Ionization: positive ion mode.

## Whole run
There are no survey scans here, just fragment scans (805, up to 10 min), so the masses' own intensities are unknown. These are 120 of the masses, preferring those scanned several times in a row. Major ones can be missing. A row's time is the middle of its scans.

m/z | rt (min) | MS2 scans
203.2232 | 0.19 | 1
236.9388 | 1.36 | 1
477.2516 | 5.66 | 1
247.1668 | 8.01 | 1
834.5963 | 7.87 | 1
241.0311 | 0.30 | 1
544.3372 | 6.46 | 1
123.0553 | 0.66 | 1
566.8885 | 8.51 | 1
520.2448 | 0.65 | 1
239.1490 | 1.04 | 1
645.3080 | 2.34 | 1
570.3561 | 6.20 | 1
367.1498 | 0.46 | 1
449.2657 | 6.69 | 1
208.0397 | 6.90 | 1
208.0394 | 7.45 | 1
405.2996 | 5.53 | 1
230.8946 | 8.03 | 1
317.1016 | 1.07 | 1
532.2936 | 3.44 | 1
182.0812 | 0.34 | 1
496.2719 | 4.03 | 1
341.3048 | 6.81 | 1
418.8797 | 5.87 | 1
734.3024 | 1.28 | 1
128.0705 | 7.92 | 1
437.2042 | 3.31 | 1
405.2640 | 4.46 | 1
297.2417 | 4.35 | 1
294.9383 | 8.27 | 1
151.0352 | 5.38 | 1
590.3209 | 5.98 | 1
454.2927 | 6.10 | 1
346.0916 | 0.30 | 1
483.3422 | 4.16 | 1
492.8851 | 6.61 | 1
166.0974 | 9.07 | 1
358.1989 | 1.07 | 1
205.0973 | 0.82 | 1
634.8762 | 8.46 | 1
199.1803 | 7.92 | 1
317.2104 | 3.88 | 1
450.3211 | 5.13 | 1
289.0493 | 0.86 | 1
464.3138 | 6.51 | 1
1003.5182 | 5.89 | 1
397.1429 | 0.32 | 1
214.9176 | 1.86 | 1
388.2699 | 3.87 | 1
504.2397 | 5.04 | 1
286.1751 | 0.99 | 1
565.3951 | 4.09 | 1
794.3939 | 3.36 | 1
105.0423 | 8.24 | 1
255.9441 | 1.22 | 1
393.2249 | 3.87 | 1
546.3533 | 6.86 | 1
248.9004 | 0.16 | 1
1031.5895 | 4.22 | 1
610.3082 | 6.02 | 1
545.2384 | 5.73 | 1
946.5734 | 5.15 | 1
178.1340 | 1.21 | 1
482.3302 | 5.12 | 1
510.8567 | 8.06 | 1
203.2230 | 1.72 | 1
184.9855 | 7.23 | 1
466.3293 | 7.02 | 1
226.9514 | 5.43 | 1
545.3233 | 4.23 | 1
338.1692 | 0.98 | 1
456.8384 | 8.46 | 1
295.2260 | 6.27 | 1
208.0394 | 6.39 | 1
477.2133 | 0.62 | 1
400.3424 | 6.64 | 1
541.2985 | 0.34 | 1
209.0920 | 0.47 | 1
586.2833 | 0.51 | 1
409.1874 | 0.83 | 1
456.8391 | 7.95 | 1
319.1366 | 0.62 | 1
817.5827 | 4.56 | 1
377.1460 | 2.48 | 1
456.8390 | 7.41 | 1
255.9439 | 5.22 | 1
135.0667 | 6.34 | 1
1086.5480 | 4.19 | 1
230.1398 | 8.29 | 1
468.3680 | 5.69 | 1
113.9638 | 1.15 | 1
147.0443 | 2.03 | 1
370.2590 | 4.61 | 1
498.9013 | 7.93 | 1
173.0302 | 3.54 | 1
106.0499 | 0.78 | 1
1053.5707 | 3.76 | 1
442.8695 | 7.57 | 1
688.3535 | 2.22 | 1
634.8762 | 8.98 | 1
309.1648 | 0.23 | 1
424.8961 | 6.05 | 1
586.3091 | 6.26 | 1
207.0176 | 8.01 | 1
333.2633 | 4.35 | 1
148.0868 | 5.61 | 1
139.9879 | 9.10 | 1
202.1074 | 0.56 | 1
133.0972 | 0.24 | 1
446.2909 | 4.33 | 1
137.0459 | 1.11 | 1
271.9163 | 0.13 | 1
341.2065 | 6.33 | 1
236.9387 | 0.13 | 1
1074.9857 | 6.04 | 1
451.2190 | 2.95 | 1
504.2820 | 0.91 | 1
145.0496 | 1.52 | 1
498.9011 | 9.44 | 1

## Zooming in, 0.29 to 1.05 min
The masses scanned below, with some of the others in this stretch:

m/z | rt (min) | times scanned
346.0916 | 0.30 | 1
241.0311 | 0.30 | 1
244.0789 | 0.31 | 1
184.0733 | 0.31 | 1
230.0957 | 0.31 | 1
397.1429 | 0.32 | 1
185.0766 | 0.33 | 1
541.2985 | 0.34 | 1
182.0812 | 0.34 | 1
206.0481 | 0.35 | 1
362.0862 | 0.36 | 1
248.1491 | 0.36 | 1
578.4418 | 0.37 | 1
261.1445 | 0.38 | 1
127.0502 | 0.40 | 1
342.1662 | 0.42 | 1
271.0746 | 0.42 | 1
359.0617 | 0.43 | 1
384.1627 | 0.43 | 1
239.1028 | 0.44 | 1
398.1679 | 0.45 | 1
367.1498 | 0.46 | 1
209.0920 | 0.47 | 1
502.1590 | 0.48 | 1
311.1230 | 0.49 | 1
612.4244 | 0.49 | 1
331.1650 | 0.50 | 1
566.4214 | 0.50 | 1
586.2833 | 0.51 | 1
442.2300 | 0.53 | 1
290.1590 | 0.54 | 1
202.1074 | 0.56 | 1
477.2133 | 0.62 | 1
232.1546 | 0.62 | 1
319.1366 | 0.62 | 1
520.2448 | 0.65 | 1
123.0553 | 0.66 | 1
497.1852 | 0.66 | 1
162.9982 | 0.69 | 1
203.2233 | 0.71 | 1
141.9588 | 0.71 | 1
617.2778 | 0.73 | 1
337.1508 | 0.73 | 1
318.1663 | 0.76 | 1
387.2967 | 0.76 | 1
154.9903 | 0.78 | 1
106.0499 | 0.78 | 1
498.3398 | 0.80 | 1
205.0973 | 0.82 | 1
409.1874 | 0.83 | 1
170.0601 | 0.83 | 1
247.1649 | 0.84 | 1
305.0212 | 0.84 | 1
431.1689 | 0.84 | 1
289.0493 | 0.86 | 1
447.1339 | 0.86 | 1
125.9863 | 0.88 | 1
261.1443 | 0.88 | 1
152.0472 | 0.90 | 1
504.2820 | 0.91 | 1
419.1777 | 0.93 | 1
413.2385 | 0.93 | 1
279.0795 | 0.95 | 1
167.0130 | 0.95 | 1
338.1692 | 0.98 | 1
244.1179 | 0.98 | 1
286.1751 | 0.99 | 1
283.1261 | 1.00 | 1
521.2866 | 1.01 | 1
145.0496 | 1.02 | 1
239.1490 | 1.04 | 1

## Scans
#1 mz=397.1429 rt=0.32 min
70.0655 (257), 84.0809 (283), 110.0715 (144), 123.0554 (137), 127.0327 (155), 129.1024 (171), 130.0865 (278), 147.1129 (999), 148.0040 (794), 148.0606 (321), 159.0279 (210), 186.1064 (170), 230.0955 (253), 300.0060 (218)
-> Formula only (level 4): C17H22FN4O4P, [M+H]+.
Fragment ions: 230.0955 C7H18FNO4P+ (loss of C10H5N3); 129.1024 C6H13N2O+; 123.0554 C6H7N2O+; 110.0715 C5H8N3+; 84.0809 C5H10N+; 70.0655 C4H8N+

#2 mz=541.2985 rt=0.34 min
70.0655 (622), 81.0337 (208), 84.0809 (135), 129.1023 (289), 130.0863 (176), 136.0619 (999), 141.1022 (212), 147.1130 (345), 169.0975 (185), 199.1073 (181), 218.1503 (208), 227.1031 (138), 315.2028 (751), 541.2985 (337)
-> C24H41N6O8+; most likely C24H40N6O8 as [M+H]+. No structure assigned.
Fragment ions: 541.2985 C24H41N6O8+ precursor; 315.2028 C14H27N4O4+; 218.1503 C9H20N3O3+; 199.1073 C9H15N2O3+; 169.0975 C8H13N2O2+; 147.1130 C6H15N2O2+; 141.1022 C7H13N2O+; 136.0619 C5H6N5+; 130.0863 C6H12NO2+; 129.1023 C6H13N2O+; 84.0809 C5H10N+; 81.0337 C5H5O+; 70.0655 C4H8N+
Possible structures for C24H40N6O8 [M+H]+ (probability): 0.22 CC(NC(=O)C1CCCN1C(=O)C(CCC(=O)O)NC(=O)C1CCCN1)C(=O)NC(CCCCN)C(=O)O (in silico); 0.78 none of these

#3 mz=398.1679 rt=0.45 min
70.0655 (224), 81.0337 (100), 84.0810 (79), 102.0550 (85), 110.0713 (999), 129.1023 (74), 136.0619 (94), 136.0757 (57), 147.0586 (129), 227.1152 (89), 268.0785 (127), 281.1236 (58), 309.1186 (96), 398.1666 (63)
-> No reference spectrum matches. No formula scored well. Low-mass fragments fit 136.0757 C8H10NO+, 136.0619 C5H6N5+, 129.1023 C6H13N2O+, 110.0713 C5H8N3+, 102.0550 C4H8NO2+, 84.0810 C5H10N+, 81.0337 C5H5O+, 70.0655 C4H8N+. Possible markers: 110.0713 (histidine immonium), 70.0655 (proline immonium).

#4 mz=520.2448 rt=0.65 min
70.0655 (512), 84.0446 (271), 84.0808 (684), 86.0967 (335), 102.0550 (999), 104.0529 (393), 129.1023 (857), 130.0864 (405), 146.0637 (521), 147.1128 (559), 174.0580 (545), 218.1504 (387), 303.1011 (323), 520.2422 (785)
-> C21H38N5O8S+; most likely C21H37N5O8S as [M+H]+. No structure assigned. Likely class: Polypeptides.
Fragment ions: 520.2422 C21H38N5O8S+ precursor; 303.1011 C12H19N2O5S+; 218.1504 C9H20N3O3+; 174.0580 C7H12NO2S+; 147.1128 C6H15N2O2+; 146.0637 C6H12NOS+; 130.0864 C6H12NO2+; 129.1023 C6H13N2O+; 104.0529 C4H10NS+; 102.0550 C4H8NO2+; 86.0967 C5H12N+; 84.0808 C5H10N+; 84.0446 C4H6NO+; 70.0655 C4H8N+
Possible structures for C21H37N5O8S [M+H]+ (probability): 0.22 CSCCC(NC(C)=O)C(=O)NC(CCC(=O)O)C(=O)NC(C)C(=O)NC(CCCCN)C(=O)O (in silico); 0.78 none of these

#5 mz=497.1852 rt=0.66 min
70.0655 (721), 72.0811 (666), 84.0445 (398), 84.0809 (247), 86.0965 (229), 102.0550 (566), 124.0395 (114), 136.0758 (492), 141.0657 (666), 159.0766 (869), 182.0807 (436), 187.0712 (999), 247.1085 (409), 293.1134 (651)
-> C21H29N4O10+; most likely C21H28N4O10 as [M+H]+. No structure assigned.
Fragment ions: 293.1134 C14H17N2O5+; 247.1085 C13H15N2O3+; 187.0712 C7H11N2O4+; 182.0807 C9H12NO3+; 159.0766 C6H11N2O3+; 141.0657 C6H9N2O2+; 136.0758 C8H10NO+; 124.0395 C6H6NO2+; 102.0550 C4H8NO2+; 86.0965 C5H12N+; 84.0809 C5H10N+; 84.0445 C4H6NO+; 72.0811 C4H10N+; 70.0655 C4H8N+
Possible structures for C21H28N4O10 [M+H]+ (probability): 0.15 NCC(=O)NC(CCC(=O)O)C(=O)NC(CCC(=O)O)C(=O)NC(Cc1ccc(O)cc1)C(=O)O (in silico); 0.03 CC(NC(=O)C(N)CC(=O)O)C(=O)NC(CCC(=O)O)C(=O)NC(Cc1ccc(O)cc1)C(=O)O (in silico); 0.82 none of these

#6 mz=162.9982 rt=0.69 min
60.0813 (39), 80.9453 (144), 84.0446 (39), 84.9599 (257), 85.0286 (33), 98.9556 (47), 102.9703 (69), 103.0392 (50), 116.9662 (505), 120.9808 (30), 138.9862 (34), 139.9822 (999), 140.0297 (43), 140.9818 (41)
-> Likely inorganic or metal-containing ion. This scan alone may not settle the call.

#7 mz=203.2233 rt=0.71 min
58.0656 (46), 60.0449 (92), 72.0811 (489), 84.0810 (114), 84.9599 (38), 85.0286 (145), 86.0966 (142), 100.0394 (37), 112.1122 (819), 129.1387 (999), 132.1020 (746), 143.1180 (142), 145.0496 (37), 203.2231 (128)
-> [M+H]+ of C10H26N4: Spermine, NCCCNCCCCNCCCN.

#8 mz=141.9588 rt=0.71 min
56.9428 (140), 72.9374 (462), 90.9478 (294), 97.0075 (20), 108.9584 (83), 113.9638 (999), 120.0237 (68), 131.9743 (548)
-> Likely inorganic or metal-containing ion.

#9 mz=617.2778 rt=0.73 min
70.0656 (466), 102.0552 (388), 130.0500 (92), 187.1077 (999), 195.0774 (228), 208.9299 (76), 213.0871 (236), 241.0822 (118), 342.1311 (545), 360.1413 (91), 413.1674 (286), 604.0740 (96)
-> C25H41N6O12+; most likely C25H40N6O12 as [M+H]+. No structure assigned. Likely class: Polypeptides.
Fragment ions: 360.1413 C14H22N3O8+; 241.0822 C10H13N2O5+; 213.0871 C9H13N2O4+; 195.0774 C9H11N2O3+; 187.1077 C8H15N2O3+; 130.0500 C5H8NO3+; 102.0552 C4H8NO2+; 70.0656 C4H8N+
Possible structures for C25H40N6O12 [M+H]+ (probability): 0.12 CC(=O)NC(CO)C(=O)NC(CCC(=O)O)C(=O)NC(C(=O)NC(C)C(=O)N1CCCC1C(=O)NC(C)C(=O)O)C(C)O (in silico); 0.88 none of these

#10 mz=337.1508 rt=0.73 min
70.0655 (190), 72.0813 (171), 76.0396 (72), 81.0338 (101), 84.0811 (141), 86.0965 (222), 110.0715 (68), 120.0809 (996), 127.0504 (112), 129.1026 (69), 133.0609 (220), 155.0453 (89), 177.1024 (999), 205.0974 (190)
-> [M+H]+ of C15H20N4O5; a weak lead is NCC(=O)NC(Cc1ccccc1)C(=O)NCC(=O)NCC(=O)O or something close to it. Likely class: Polypeptides.
Fragment ions: 205.0974 C11H13N2O2+ (loss of C4H8N2O3); 177.1024 C10H13N2O+ (loss of C5H8N2O4); 155.0453 C6H7N2O3+ (loss of C9H14N2O2); 133.0609 C4H9N2O3+; 129.1026 C6H13N2O+; 127.0504 C5H7N2O2+; 120.0809 C8H10N+; 110.0715 C5H8N3+; 86.0965 C5H12N+; 84.0811 C5H10N+; 81.0338 C5H5O+; 76.0396 C2H6NO2+; 72.0813 C4H10N+; 70.0655 C4H8N+

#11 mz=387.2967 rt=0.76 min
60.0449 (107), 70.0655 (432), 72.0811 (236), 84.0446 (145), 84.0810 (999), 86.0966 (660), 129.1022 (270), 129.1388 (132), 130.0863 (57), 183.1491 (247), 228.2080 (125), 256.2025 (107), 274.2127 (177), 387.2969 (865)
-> C19H39N4O4+; most likely C19H38N4O4 as [M+H]+. No structure assigned.
Fragment ions: 387.2969 C19H39N4O4+ precursor; 274.2127 C13H28N3O3+ (loss of C6H11NO); 256.2025 C13H26N3O2+ (loss of C6H13NO2); 228.2080 C12H26N3O+ (loss of C7H13NO3); 183.1491 C10H19N2O+; 130.0863 C6H12NO2+; 129.1388 C7H17N2+; 129.1022 C6H13N2O+; 86.0966 C5H12N+; 84.0810 C5H10N+; 84.0446 C4H6NO+; 72.0811 C4H10N+; 70.0655 C4H8N+; 60.0449 C2H6NO+
Possible structures for C19H38N4O4 [M+H]+ (probability): 0.05 CCC(C)C(NC(=O)C(NC(=O)C(N)CCCCN(C)C)C(C)C)C(=O)O (in silico); 0.05 CC(C)CC(NC(=O)C(NC(=O)C(N)CCCCN(C)C)C(C)C)C(=O)O (in silico); 0.90 none of these

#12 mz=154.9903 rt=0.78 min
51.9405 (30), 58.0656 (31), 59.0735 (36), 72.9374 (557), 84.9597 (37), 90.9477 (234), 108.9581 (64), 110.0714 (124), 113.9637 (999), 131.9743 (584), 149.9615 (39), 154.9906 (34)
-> Likely inorganic or metal-containing ion.

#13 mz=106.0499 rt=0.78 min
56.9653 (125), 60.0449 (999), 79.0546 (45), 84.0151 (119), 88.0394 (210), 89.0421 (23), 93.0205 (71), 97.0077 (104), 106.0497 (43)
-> [M+H]+ of C3H7NO3; best candidate, uncertain: SERINE, NC(CO)C(=O)O. Likely class: Carboxylic acids and derivatives.
Fragment ions: 106.0497 C3H8NO3+ precursor; 88.0394 C3H6NO2+ (loss of H2O); 60.0449 C2H6NO+ (loss of CH2O2)
Possible structures for C3H7NO3 [M+H]+ (probability): 0.67 SERINE, NC(CO)C(=O)O; 0.33 none of these

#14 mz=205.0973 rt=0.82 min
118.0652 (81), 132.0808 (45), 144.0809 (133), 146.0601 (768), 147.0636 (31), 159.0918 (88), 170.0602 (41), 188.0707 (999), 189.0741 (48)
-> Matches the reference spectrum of Tryptophan. Formula C11H12N2O2, ion [M+H]+, structure C(c1c[nH]c2ccccc12)C(N)C(=O)O. Alternative with the same formula: O=C(O)CNCc1c[nH]c2ccccc12. (Indoles and derivatives).
Fragment ions: 188.0707 C11H10NO2+ (loss of NH3); 170.0602 C11H8NO+ (loss of H2O + NH3); 159.0918 C10H11N2+ (loss of CH2O2); 146.0601 C9H8NO+ (loss of C2H5NO); 144.0809 C10H10N+ (loss of CH3NO2); 132.0808 C9H10N+ (loss of C2H3NO2); 118.0652 C8H8N+ (loss of C3H5NO2)

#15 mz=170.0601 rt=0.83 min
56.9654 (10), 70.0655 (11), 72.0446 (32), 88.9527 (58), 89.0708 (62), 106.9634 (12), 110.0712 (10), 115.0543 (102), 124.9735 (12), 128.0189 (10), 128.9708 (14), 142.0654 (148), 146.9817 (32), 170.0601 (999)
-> Ion formula C11H8NO+; adduct and structure open. Possibly formed in the source.
Fragment ions: 170.0601 C11H8NO+ precursor; 142.0654 C10H8N+ (loss of CO); 115.0543 C9H7+ (loss of C2HNO)

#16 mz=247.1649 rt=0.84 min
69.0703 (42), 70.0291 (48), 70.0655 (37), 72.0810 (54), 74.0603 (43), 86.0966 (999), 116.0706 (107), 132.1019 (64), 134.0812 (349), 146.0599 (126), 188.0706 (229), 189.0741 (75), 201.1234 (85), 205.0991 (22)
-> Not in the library, but it fragments like Leu-Glu (CC(C)CC(N)C(=O)NC(CCC(=O)O)C(=O)O) offset by -13.9793 = +H2 -O. So [M+H]+ of C11H22N2O4. The scaffold is a hypothesis.
Fragment ions: 134.0812 C5H12NO3+ (loss of C6H11NO); 116.0706 C5H10NO2+ (loss of C6H13NO2); 86.0966 C5H12N+ (loss of C6H11NO4); 72.0810 C4H10N+ (loss of C7H13NO4); 70.0655 C4H8N+ (loss of C7H15NO4); 69.0703 C5H9+ (loss of C6H14N2O4)

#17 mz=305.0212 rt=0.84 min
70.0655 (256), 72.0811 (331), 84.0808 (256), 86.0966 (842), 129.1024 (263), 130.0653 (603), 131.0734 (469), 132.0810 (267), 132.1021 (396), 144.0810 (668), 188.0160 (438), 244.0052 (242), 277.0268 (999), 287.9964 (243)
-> Likely iron adduct ion: FeC12H13N2O4+. This scan alone may not settle the call.

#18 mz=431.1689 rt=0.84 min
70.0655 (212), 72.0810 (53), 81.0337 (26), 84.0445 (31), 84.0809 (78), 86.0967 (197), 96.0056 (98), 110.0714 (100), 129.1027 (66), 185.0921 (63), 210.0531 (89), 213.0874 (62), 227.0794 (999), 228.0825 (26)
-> Appears at about the same time as scan 14, and the two masses fit one molecule, C11H12N2O2, as [M+H]+ there and [2M+Na]+ here. That would make the ion C22H24N4NaO4+.
Fragment ions: 227.0794 C11H12N2NaO2+; 213.0874 C9H13N2O4+; 210.0531 C11H9NNaO2+; 185.0921 C8H13N2O3+; 129.1027 C6H13N2O+; 110.0714 C5H8N3+; 96.0056 C2H3NNaO2+; 86.0967 C5H12N+; 84.0809 C5H10N+; 72.0810 C4H10N+; 70.0655 C4H8N+

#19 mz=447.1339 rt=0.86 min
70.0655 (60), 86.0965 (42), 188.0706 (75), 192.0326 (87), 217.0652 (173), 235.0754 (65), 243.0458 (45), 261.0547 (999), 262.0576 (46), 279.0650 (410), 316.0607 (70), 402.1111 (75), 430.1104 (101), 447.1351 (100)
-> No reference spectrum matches. Ranked ion formulas (unconfirmed): C20H23N4O6S+, score 0.73. If C20H23N4O6S+: assigned product ions: 402.1111 C19H20N3O5S+, 192.0326 C6H10NO4S+, 188.0706 C11H10NO2+, 86.0965 C5H12N+, 70.0655 C4H8N+.

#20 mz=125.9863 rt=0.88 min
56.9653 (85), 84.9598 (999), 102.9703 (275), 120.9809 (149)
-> Likely calcium adduct ion: CaC3H4NO2+.

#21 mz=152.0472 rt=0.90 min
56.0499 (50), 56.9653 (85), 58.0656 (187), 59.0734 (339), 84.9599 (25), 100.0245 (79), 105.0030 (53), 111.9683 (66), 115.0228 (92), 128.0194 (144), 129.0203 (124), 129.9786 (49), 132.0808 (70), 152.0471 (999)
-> Ion formula C6H11KNO+; adduct and structure open. This ion alone may not settle the call.

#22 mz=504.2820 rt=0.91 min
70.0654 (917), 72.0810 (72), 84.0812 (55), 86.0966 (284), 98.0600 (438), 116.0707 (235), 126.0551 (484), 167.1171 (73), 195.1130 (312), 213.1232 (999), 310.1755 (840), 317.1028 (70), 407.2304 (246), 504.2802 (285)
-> [M+H]+ of C25H37N5O6; probably O=C(O)C1CCCN1C(=O)C1CCCN1C(=O)C1CCCN1C(=O)C1CCCN1C(=O)C1CCCN1 or a near isomer.
Fragment ions: 504.2802 C25H38N5O6+ precursor; 317.1028 C17H17O6+ (loss of C8H21N5); 310.1755 C15H24N3O4+ (loss of C10H14N2O2); 213.1232 C10H17N2O3+; 195.1130 C10H15N2O2+; 167.1171 C9H15N2O+; 126.0551 C6H8NO2+; 116.0707 C5H10NO2+; 98.0600 C5H8NO+; 86.0966 C5H12N+; 84.0812 C5H10N+; 72.0810 C4H10N+; 70.0654 C4H8N+

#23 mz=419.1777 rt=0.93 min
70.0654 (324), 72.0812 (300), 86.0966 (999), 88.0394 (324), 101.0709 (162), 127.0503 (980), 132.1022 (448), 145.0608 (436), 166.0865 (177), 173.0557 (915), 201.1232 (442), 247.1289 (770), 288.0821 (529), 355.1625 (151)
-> C16H27N4O9+; most likely C16H26N4O9 as [M+H]+. No structure assigned.
Fragment ions: 355.1625 C15H23N4O6+ (loss of CH2O2 + H2O); 288.0821 C10H14N3O7+ (loss of C6H13NO2); 247.1289 C10H19N2O5+ (loss of C6H8N2O4); 201.1232 C9H17N2O3+; 173.0557 C6H9N2O4+; 166.0865 C9H12NO2+; 145.0608 C5H9N2O3+; 132.1022 C6H14NO2+; 127.0503 C5H7N2O2+; 101.0709 C4H9N2O+; 88.0394 C3H6NO2+; 86.0966 C5H12N+; 72.0812 C4H10N+; 70.0654 C4H8N+
Possible structures for C16H26N4O9 [M+H]+ (probability): 0.07 CC(C)CC(NC(=O)C(CC(=O)O)NC(=O)C(CC(=O)O)NC(=O)CN)C(=O)O (in silico); 0.05 CCC(C)C(NC(=O)C(CC(=O)O)NC(=O)C(CC(=O)O)NC(=O)CN)C(=O)O (in silico); 0.88 none of these

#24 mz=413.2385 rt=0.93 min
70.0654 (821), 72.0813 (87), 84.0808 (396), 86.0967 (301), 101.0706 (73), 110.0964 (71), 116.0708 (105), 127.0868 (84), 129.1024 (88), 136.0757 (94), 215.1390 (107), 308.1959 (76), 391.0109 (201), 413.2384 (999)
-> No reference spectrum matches. No formula scored well. Low-mass fragments fit 136.0757 C8H10NO+, 129.1024 C6H13N2O+, 127.0868 C6H11N2O+, 116.0708 C5H10NO2+, 110.0964 C7H12N+, 101.0706 C4H9N2O+, 86.0967 C5H12N+, 84.0808 C5H10N+, 72.0813 C4H10N+, 70.0654 C4H8N+. Possible markers: 86.0967 (leucine or isoleucine immonium), 84.0808 (lysine or pipecolate immonium), 70.0654 (proline immonium).

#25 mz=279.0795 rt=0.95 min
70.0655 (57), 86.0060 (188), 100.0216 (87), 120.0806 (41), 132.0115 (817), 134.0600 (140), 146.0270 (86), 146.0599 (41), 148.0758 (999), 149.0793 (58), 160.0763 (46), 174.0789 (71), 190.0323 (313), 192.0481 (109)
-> [M+H]+ of C13H14N2O3S, probably O=C(O)C1CSC(Cc2c[nH]c3ccc(O)cc23)N1. Likely class: Carboxylic acids and derivatives.
Fragment ions: 192.0481 C10H10NOS+ (loss of C3H5NO2); 190.0323 C10H8NOS+ (loss of C3H7NO2); 160.0763 C10H10NO+ (loss of C3H5NO2S); 148.0758 C9H10NO+ from *Cc1c[nH]c2ccc(O)cc12; 146.0599 C9H8NO+ from *Cc1c[nH]c2ccc(O)cc12; 146.0270 C5H8NO2S+ from *CC1NC(C(=O)O)CS1; 134.0600 C8H8NO+ from *c1c[nH]c2ccc(O)cc12; 132.0115 C4H6NO2S+ from *C1NC(C(=O)O)CS1; 120.0806 C8H10N+ (loss of C5H5NO3S); 100.0216 C4H6NS+ (loss of C9H9NO3); 86.0060 C3H4NS+ (loss of C10H11NO3); 70.0655 C4H8N+
Possible structures for C13H14N2O3S [M+H]+ (probability): 0.70 O=C(O)C1CSC(Cc2c[nH]c3ccc(O)cc23)N1; 0.30 none of these

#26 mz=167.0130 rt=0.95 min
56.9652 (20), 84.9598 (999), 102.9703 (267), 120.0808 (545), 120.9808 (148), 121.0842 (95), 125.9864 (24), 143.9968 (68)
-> Likely calcium adduct ion: CaC5H7N2O2+.

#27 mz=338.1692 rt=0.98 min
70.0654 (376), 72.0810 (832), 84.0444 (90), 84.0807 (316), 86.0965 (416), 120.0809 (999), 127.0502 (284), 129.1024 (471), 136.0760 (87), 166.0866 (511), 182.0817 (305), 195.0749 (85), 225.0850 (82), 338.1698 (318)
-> [M+H]+ of C16H23N3O5; a weak lead is Val-Gly-Tyr, CC(C)C(N)C(=O)NCC(=O)NC(Cc1ccc(O)cc1)C(=O)O or something close to it.
Fragment ions: 338.1698 C16H24N3O5+ precursor; 182.0817 C9H12NO3+ (loss of C7H12N2O2); 166.0866 C9H12NO2+ (loss of C7H12N2O3); 136.0760 C8H10NO+; 129.1024 C6H13N2O+; 127.0502 C5H7N2O2+; 120.0809 C8H10N+; 86.0965 C5H12N+; 84.0807 C5H10N+; 84.0444 C4H6NO+; 72.0810 C4H10N+; 70.0654 C4H8N+
Possible structures for C16H23N3O5 [M+H]+ (probability): 0.34 Val-Gly-Tyr, CC(C)C(N)C(=O)NCC(=O)NC(Cc1ccc(O)cc1)C(=O)O; 0.08 Gly-Val-Tyr, CC(C)C(NC(=O)CN)C(=O)NC(Cc1ccc(O)cc1)C(=O)O; 0.58 none of these

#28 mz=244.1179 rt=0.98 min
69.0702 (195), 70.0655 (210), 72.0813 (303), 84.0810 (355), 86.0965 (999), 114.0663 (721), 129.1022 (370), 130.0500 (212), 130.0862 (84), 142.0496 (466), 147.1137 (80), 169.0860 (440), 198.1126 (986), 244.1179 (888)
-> C11H18NO5+; most likely C11H17NO5 as [M+H]+. No structure assigned. Likely class: Carboxylic acids and derivatives.
Fragment ions: 244.1179 C11H18NO5+ precursor; 198.1126 C10H16NO3+ (loss of CH2O2); 169.0860 C9H13O3+ (loss of C2H5NO2); 142.0496 C6H8NO3+ (loss of C5H10O2); 130.0862 C6H12NO2+ (loss of C5H6O3); 130.0500 C5H8NO3+ (loss of C6H10O2); 86.0965 C5H12N+ (loss of C6H6O5); 84.0810 C5H10N+ (loss of C6H8O5); 72.0813 C4H10N+ (loss of C7H8O5); 70.0655 C4H8N+ (loss of C7H10O5); 69.0702 C5H9+ (loss of C6H9NO5)

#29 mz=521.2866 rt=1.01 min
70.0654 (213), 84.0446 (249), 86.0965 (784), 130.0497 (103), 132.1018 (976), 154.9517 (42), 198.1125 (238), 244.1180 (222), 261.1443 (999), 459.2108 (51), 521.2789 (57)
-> The ion at 261.1443 would be the monomer if this is a proton-bound dimer. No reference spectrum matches. Ranked ion formulas (unconfirmed): C27H41N2O8+, score 0.27. Low-mass fragments fit 130.0497 C5H8NO3+, 86.0965 C5H12N+, 84.0446 C4H6NO+, 70.0654 C4H8N+. Possible markers: 86.0965 (leucine or isoleucine immonium), 84.0446 (glutamate or glutamine fragment), 70.0654 (proline immonium).

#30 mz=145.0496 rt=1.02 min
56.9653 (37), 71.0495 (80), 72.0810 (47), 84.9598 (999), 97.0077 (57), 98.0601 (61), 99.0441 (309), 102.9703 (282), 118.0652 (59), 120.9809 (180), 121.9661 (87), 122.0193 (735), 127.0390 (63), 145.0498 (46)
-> Tentative composition C6H9O4+. Much of the strong signal is not assigned to this ion.

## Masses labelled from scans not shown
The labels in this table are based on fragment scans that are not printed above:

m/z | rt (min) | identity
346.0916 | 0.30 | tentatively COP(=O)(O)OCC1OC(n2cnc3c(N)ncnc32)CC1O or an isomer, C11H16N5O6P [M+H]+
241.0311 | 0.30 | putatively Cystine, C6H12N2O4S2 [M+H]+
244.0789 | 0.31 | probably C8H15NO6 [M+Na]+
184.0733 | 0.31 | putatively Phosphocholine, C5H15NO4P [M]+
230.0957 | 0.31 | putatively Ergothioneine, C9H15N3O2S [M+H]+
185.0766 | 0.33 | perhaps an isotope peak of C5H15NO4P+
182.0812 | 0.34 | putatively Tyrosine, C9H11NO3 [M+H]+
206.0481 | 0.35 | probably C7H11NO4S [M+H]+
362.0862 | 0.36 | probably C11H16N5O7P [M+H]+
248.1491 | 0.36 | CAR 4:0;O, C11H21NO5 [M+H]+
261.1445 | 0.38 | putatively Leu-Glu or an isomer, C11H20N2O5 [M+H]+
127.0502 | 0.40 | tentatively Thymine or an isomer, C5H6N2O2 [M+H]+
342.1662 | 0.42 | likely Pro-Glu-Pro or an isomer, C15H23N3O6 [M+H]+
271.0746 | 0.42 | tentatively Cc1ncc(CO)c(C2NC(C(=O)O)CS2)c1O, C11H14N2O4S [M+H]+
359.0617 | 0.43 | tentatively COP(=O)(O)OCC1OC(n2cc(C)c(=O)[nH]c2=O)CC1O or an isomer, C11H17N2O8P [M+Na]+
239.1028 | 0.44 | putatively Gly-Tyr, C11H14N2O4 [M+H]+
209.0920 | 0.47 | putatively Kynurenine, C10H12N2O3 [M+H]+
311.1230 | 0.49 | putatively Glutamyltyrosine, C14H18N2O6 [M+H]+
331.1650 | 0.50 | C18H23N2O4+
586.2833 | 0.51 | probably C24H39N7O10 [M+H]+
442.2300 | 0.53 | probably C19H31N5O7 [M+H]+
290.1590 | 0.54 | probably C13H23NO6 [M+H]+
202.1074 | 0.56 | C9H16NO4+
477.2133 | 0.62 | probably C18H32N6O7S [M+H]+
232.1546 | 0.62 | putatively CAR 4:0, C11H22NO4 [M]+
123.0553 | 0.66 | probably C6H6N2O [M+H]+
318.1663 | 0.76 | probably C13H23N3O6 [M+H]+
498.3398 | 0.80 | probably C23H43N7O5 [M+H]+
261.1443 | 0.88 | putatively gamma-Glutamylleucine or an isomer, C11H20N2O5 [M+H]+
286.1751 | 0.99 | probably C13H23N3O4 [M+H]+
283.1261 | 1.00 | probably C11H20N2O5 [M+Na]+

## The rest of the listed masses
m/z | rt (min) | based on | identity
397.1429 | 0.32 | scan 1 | probably C17H22FN4O4P [M+H]+
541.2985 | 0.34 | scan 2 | probably C24H40N6O8 [M+H]+
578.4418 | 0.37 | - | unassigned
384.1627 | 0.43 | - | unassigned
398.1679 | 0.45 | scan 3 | unassigned
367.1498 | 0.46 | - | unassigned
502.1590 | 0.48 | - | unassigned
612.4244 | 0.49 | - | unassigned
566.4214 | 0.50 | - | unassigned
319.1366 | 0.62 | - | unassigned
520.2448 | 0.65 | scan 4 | probably C21H37N5O8S [M+H]+
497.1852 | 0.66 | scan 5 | probably C21H28N4O10 [M+H]+
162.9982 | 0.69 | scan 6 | probably an inorganic or metal-containing ion
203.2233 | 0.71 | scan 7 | likely Spermine, C10H26N4 [M+H]+
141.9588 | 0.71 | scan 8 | probably an inorganic or metal-containing ion
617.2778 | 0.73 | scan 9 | probably C25H40N6O12 [M+H]+
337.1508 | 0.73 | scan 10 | tentatively NCC(=O)NC(Cc1ccccc1)C(=O)NCC(=O)NCC(=O)O or an isomer, C15H20N4O5 [M+H]+
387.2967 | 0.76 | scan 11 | probably C19H38N4O4 [M+H]+
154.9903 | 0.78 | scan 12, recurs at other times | probably an inorganic or metal-containing ion (perhaps background, or a peak's tail)
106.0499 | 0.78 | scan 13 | tentatively SERINE, C3H7NO3 [M+H]+
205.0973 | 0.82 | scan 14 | putatively Tryptophan or an isomer, C11H12N2O2 [M+H]+
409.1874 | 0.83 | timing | probably [2M+H]+ of the molecule that gives 205.0973 (putatively Tryptophan or an isomer)
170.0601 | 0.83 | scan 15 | C11H8NO+
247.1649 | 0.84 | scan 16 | probably C11H22N2O4 [M+H]+
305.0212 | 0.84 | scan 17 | probably an iron adduct ion
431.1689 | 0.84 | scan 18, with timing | probably [2M+Na]+ of the molecule that gives 205.0973 (putatively Tryptophan or an isomer)
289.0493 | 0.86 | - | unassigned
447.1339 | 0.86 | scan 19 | unassigned
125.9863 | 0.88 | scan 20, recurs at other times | probably a calcium adduct ion (perhaps background, or a peak's tail)
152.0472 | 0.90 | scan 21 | probably C6H11KNO+
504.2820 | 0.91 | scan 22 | likely O=C(O)C1CCCN1C(=O)C1CCCN1C(=O)C1CCCN1C(=O)C1CCCN1C(=O)C1CCCN1 or an isomer, C25H37N5O6 [M+H]+
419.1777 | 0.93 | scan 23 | probably C16H26N4O9 [M+H]+
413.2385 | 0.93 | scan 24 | unassigned
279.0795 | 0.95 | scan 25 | likely O=C(O)C1CSC(Cc2c[nH]c3ccc(O)cc23)N1, C13H14N2O3S [M+H]+
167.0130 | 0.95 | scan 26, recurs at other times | probably a calcium adduct ion (perhaps background, or a peak's tail)
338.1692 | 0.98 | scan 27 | tentatively Val-Gly-Tyr or an isomer, C16H23N3O5 [M+H]+
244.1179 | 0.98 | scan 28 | probably C11H17NO5 [M+H]+
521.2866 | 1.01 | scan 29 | unassigned
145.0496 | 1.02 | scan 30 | tentatively C6H9O4+ (the spectrum may be mixed)
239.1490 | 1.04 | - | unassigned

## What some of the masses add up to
- At 0.82 min, 3 masses probably come from one molecule, putatively Tryptophan or an isomer (C11H12N2O2): 205.0973 [M+H]+, 409.1874 [2M+H]+ and 431.1689 [2M+Na]+.